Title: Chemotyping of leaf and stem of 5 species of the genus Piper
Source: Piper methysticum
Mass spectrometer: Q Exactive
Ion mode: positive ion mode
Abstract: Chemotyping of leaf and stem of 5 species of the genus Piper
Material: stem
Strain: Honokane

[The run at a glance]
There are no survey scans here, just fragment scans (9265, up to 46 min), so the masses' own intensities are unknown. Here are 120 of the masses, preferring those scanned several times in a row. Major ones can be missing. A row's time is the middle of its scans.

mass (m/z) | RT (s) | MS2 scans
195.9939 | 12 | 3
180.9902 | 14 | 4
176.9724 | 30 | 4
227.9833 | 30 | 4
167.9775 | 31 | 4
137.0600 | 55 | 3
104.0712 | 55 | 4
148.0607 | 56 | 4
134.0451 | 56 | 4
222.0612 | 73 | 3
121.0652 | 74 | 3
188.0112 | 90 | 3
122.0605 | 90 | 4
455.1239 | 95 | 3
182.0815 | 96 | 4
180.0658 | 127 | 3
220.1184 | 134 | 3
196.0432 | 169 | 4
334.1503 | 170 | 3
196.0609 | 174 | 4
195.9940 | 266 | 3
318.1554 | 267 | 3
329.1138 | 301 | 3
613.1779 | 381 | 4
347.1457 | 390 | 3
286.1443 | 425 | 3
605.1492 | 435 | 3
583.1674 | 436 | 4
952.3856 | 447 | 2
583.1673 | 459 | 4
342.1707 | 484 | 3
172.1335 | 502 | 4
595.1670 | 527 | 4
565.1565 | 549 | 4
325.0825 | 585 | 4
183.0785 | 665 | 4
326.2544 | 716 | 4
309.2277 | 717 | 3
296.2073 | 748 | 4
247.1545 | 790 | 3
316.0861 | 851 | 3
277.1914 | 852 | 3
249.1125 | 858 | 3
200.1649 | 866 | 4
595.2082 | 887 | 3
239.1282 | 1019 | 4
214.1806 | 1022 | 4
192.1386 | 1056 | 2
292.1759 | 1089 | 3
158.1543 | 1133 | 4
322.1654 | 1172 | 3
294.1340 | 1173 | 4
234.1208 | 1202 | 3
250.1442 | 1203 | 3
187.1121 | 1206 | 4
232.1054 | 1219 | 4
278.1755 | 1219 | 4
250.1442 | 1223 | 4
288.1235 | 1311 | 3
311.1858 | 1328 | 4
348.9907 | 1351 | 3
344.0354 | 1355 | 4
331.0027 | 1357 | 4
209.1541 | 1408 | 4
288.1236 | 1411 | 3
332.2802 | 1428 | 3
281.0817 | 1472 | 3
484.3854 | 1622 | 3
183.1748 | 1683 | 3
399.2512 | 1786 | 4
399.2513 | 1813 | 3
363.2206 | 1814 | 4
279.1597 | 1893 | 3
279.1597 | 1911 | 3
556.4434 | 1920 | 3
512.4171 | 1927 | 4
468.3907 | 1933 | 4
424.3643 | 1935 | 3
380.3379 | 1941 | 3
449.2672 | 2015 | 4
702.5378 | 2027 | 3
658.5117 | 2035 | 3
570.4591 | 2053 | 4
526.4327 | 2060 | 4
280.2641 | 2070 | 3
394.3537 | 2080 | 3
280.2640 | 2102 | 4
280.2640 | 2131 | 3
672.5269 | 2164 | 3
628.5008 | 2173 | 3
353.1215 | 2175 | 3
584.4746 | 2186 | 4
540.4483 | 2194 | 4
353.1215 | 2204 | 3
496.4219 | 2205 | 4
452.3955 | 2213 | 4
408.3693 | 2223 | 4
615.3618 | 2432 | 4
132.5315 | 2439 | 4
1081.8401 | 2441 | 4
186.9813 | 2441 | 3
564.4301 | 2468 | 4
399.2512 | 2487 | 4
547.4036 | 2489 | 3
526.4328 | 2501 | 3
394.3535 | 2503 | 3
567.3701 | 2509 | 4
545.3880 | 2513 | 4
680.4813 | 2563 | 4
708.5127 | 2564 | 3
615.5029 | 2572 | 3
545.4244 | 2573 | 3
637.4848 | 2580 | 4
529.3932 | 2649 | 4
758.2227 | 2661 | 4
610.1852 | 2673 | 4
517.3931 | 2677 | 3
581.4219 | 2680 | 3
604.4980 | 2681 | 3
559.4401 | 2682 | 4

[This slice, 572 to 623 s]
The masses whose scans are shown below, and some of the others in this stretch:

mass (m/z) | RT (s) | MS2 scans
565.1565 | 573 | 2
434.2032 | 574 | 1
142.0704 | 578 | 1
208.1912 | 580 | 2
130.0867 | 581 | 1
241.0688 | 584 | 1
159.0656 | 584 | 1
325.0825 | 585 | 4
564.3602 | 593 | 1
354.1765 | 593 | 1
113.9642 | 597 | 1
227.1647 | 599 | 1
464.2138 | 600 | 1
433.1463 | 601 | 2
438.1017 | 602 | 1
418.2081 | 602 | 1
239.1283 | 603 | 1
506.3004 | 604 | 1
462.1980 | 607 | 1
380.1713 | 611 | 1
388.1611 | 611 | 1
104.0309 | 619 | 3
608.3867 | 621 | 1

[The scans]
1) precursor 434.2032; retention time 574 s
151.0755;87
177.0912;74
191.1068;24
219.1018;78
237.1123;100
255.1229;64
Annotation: Likely formula C19H28O10 ([M+NH4]+, ion C19H32NO10+). Likely class: Fatty Acyls.
Peak assignments:
- 151.0755 C9H11O2+
- 177.0912 C11H13O2+
- 191.1068 C12H15O2+
- 219.1018 C13H15O3+
- 237.1123 C13H17O4+
- 255.1229 C13H19O5+

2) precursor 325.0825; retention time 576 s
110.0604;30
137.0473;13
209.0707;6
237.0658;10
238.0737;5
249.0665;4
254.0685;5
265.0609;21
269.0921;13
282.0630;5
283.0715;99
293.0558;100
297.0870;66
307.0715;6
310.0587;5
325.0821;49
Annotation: Likely formula C17H12N2O5 ([M+H]+, ion C17H13N2O5+).
Peak assignments:
- 137.0473 C7H7NO2+•
- 209.0707 C13H9N2O+
- 237.0658 C14H9N2O2+
- 249.0665 C15H9N2O2+
- 265.0609 C15H9N2O3+
- 269.0921 C15H13N2O3+
- 283.0715 C15H11N2O4+
- 293.0558 C16H9N2O4+
- 297.0870 C16H13N2O4+
- 307.0715 C17H11N2O4+
- 325.0821 C17H13N2O5+ precursor

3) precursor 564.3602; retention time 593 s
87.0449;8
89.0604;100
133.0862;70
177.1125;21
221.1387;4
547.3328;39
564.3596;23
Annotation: Neutral formula C24H50O13 ([M+NH4]+); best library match dodecaethylene glycol, SMILES OCCOCCOCCOCCOCCOCCOCCOCCOCCOCCOCCOCCO. Belongs to Organooxygen compounds.
Peak assignments:
- 87.0449 C4H7O2+
- 89.0604 C4H9O2+ from *CCOCCO
- 133.0862 C6H13O3+ from *CCOCCOCCO
- 177.1125 C8H17O4+ from *CCOCCOCCOCCO
- 221.1387 C10H21O5+ from *CCOCCOCCOCCOCCO
- 547.3328 C24H51O13+
- 564.3596 C24H54NO13+ precursor

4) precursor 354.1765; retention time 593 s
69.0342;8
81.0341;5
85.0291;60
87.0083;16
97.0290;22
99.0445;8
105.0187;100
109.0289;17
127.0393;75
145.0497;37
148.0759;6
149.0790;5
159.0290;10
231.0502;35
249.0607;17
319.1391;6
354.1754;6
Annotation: Likely formula C14H24O9 ([M+NH4]+, ion C14H28NO9+). Likely class: Fatty Acyls.
Peak assignments:
- 69.0342 C4H5O+
- 81.0341 C5H5O+
- 85.0291 C4H5O2+
- 87.0083 C3H3O3+
- 97.0290 C5H5O2+
- 99.0445 C5H7O2+
- 105.0187 C3H5O4+
- 109.0289 C6H5O2+
- 127.0393 C6H7O3+
- 145.0497 C6H9O4+
- 159.0290 C6H7O5+
- 319.1391 C14H23O8+
- 354.1754 C14H28NO9+ precursor
Ranked candidates for C14H24O9 [M+NH4]+:
- CC(C)CCOC1OC(COC(=O)CC(=O)O)C(O)C(O)C1O (in silico) (0.07)
- CCCCCOC1OC(COC(=O)CC(=O)O)C(O)C(O)C1O (in silico) (0.05)
- none of these (0.88)

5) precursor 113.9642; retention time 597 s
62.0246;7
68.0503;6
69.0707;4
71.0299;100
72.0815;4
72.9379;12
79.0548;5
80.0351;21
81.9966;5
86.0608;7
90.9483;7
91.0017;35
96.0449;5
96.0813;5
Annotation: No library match. Formula: undetermined.

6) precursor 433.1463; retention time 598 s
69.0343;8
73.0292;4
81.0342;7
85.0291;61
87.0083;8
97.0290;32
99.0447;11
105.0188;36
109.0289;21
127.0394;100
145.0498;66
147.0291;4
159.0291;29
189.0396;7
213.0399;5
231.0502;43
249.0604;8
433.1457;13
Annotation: Likely formula C17H21NO11 ([M+NH4]+, ion C17H25N2O11+). Likely class: Organooxygen compounds.
Peak assignments:
- 69.0343 C4H5O+
- 73.0292 C3H5O2+
- 81.0342 C5H5O+
- 85.0291 C4H5O2+
- 87.0083 C3H3O3+
- 97.0290 C5H5O2+
- 99.0447 C5H7O2+
- 105.0188 C3H5O4+
- 109.0289 C6H5O2+
- 127.0394 C6H7O3+
- 145.0498 C6H9O4+
- 147.0291 C5H7O5+
- 159.0291 C6H7O5+
- 189.0396 C7H9O6+
- 213.0399 C9H9O6+
- 231.0502 C9H11O7+
- 249.0604 C9H13O8+
- 433.1457 C17H25N2O11+ precursor
Ranked candidates for C17H21NO11 [M+NH4]+:
- N#CC=C1C=CC(O)C(O)C1OC1OC(COC(=O)CC(=O)O)C(O)C(O)C1O (in silico) (0.07)
- O=C(O)CC(=O)OCC1OC(Oc2ccc(CC[N+](=O)[O-])cc2)C(O)C(O)C1O (in silico) (0.04)
- none of these (0.89)

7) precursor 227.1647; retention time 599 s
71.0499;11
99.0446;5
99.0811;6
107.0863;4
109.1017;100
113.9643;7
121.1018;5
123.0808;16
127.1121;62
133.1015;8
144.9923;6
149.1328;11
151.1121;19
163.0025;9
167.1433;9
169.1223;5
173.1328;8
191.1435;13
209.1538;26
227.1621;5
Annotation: The ion is C13H23O3+.
Peak assignments:
- 71.0499 C4H7O+
- 99.0446 C5H7O2+
- 99.0811 C6H11O+
- 107.0863 C8H11+
- 109.1017 C8H13+
- 121.1018 C9H13+
- 123.0808 C8H11O+
- 127.1121 C8H15O+
- 133.1015 C10H13+
- 149.1328 C11H17+
- 151.1121 C10H15O+
- 167.1433 C11H19O+
- 169.1223 C10H17O2+
- 173.1328 C13H17+
- 191.1435 C13H19O+
- 209.1538 C13H21O2+
- 227.1621 C13H23O3+ precursor

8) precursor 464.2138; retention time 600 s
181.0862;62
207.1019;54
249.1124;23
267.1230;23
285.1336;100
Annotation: Tentative composition C20H34NO11+.
Peak assignments:
- 181.0862 C10H13O3+
- 207.1019 C12H15O3+
- 249.1124 C14H17O4+
- 267.1230 C14H19O5+
- 285.1336 C14H21O6+

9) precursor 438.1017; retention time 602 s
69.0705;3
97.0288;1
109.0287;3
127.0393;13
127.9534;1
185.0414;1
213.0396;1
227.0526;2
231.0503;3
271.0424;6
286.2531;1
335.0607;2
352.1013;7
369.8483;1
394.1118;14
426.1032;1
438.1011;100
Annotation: Appears at about the same time as scan 6, and together they fit one molecule, C17H21NO11, as [M+NH4]+ there and [M+Na]+ here. So this ion is probably C17H21NNaO11+.
Peak assignments:
- 69.0705 C5H9+
- 97.0288 C5H5O2+
- 109.0287 C6H5O2+
- 127.0393 C6H7O3+
- 185.0414 C6H10NaO5+
- 213.0396 C9H9O6+
- 227.0526 C8H12NaO6+
- 231.0503 C9H11O7+
- 271.0424 C9H12NaO8+
- 335.0607 C12H15O11+
- 352.1013 C14H19NNaO8+
- 394.1118 C16H21NNaO9+
- 438.1011 C17H21NNaO11+ precursor

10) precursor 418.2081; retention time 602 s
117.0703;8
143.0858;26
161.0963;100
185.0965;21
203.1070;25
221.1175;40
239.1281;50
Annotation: Likely formula C19H28O9 ([M+NH4]+, ion C19H32NO9+).
Peak assignments:
- 117.0703 C9H9+
- 143.0858 C11H11+
- 161.0963 C11H13O+
- 185.0965 C13H13O+
- 203.1070 C13H15O2+
- 221.1175 C13H17O3+
- 239.1281 C13H19O4+

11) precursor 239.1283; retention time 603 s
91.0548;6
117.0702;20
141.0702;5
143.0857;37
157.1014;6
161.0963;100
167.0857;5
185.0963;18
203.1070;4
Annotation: The ion is C13H19O4+.
Peak assignments:
- 91.0548 C7H7+
- 117.0702 C9H9+
- 141.0702 C11H9+
- 143.0857 C11H11+
- 157.1014 C12H13+
- 161.0963 C11H13O+
- 167.0857 C13H11+
- 185.0963 C13H13O+
- 203.1070 C13H15O2+

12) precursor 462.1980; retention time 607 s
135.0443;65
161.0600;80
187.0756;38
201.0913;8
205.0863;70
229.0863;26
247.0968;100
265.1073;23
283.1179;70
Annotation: Likely formula C20H28O11 ([M+NH4]+, ion C20H32NO11+). Likely class: Fatty Acyls.
Peak assignments:
- 135.0443 C8H7O2+
- 161.0600 C10H9O2+
- 187.0756 C12H11O2+
- 201.0913 C13H13O2+
- 205.0863 C12H13O3+
- 229.0863 C14H13O3+
- 247.0968 C14H15O4+
- 265.1073 C14H17O5+
- 283.1179 C14H19O6+
Ranked candidates for C20H28O11 [M+NH4]+:
- O=C(O)CC(O)CC(CCc1ccc2c(c1)OCO2)OC1OC(CO)C(O)C(O)C1O (in silico) (0.07)
- O=C(O)CC(CC(O)CCc1ccc2c(c1)OCO2)OC1OC(CO)C(O)C(O)C1O (in silico) (0.04)
- none of these (0.89)

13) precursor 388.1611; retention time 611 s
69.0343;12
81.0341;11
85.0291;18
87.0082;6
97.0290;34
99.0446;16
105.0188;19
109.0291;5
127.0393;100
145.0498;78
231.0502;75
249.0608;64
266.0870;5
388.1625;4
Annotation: Likely formula C17H22O9 ([M+NH4]+, ion C17H26NO9+). Likely class: Organooxygen compounds.
Peak assignments:
- 69.0343 C4H5O+
- 81.0341 C5H5O+
- 85.0291 C4H5O2+
- 87.0082 C3H3O3+
- 97.0290 C5H5O2+
- 99.0446 C5H7O2+
- 105.0188 C3H5O4+
- 109.0291 C6H5O2+
- 127.0393 C6H7O3+
- 145.0498 C6H9O4+
- 231.0502 C9H11O7+
- 249.0608 C9H13O8+
- 266.0870 C9H16NO8+
- 388.1625 C17H26NO9+ precursor
Ranked candidates for C17H22O9 [M+NH4]+:
- O=C(O)CC(=O)OCC1OC(OCCc2ccccc2)C(O)C(O)C1O (in silico) (0.19)
- none of these (0.81)

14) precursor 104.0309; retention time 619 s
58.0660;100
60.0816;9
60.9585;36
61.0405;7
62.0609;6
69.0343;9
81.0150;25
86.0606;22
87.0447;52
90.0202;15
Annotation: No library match. Formula: undetermined.

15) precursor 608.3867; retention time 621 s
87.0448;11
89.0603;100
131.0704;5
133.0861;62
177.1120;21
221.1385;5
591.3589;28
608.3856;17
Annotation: C26H54O14, [M+NH4]+: HO-PEG13-OH or an isomer (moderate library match). OCCOCCOCCOCCOCCOCCOCCOCCOCCOCCOCCOCCOCCO.
Peak assignments:
- 87.0448 C4H7O2+
- 89.0603 C4H9O2+
- 133.0861 C6H13O3+
- 177.1120 C8H17O4+
- 221.1385 C10H21O5+
- 608.3856 C26H58NO14+ precursor

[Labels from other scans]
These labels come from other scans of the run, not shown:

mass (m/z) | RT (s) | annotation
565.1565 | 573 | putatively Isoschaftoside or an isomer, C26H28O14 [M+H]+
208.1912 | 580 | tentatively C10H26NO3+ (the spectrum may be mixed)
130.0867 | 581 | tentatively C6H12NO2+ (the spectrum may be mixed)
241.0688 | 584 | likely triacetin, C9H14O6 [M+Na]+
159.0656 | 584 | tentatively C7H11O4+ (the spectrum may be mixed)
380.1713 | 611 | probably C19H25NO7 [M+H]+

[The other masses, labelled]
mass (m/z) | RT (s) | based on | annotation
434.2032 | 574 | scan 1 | probably C19H28O10 [M+NH4]+
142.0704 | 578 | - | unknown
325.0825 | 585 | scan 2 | probably C17H12N2O5 [M+H]+
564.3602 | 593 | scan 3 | putatively dodecaethylene glycol, C24H50O13 [M+NH4]+, usually a lab contaminant
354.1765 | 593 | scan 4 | probably C14H24O9 [M+NH4]+
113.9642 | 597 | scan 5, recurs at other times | unknown (perhaps background, or a peak's tail)
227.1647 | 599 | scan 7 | C13H23O3+
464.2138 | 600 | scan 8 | tentatively C20H34NO11+
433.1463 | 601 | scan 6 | probably C17H21NO11 [M+NH4]+
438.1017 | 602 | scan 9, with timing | probably [M+Na]+ of the molecule that gives 433.1463 (C17H21NO11)
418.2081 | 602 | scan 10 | probably C19H28O9 [M+NH4]+
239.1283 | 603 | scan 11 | C13H19O4+
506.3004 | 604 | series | likely a PEG-type polymer or detergent, in a series with steps of C2H4O
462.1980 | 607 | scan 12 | probably C20H28O11 [M+NH4]+
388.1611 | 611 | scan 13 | probably C17H22O9 [M+NH4]+
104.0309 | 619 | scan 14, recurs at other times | unknown (perhaps background, or a peak's tail)
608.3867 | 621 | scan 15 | tentatively HO-PEG13-OH or an isomer, C26H54O14 [M+NH4]+, usually a lab contaminant

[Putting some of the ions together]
- At 601 s, 2 masses probably come from one molecule, C17H21NO11: 433.1463 [M+NH4]+ and 438.1017 [M+Na]+.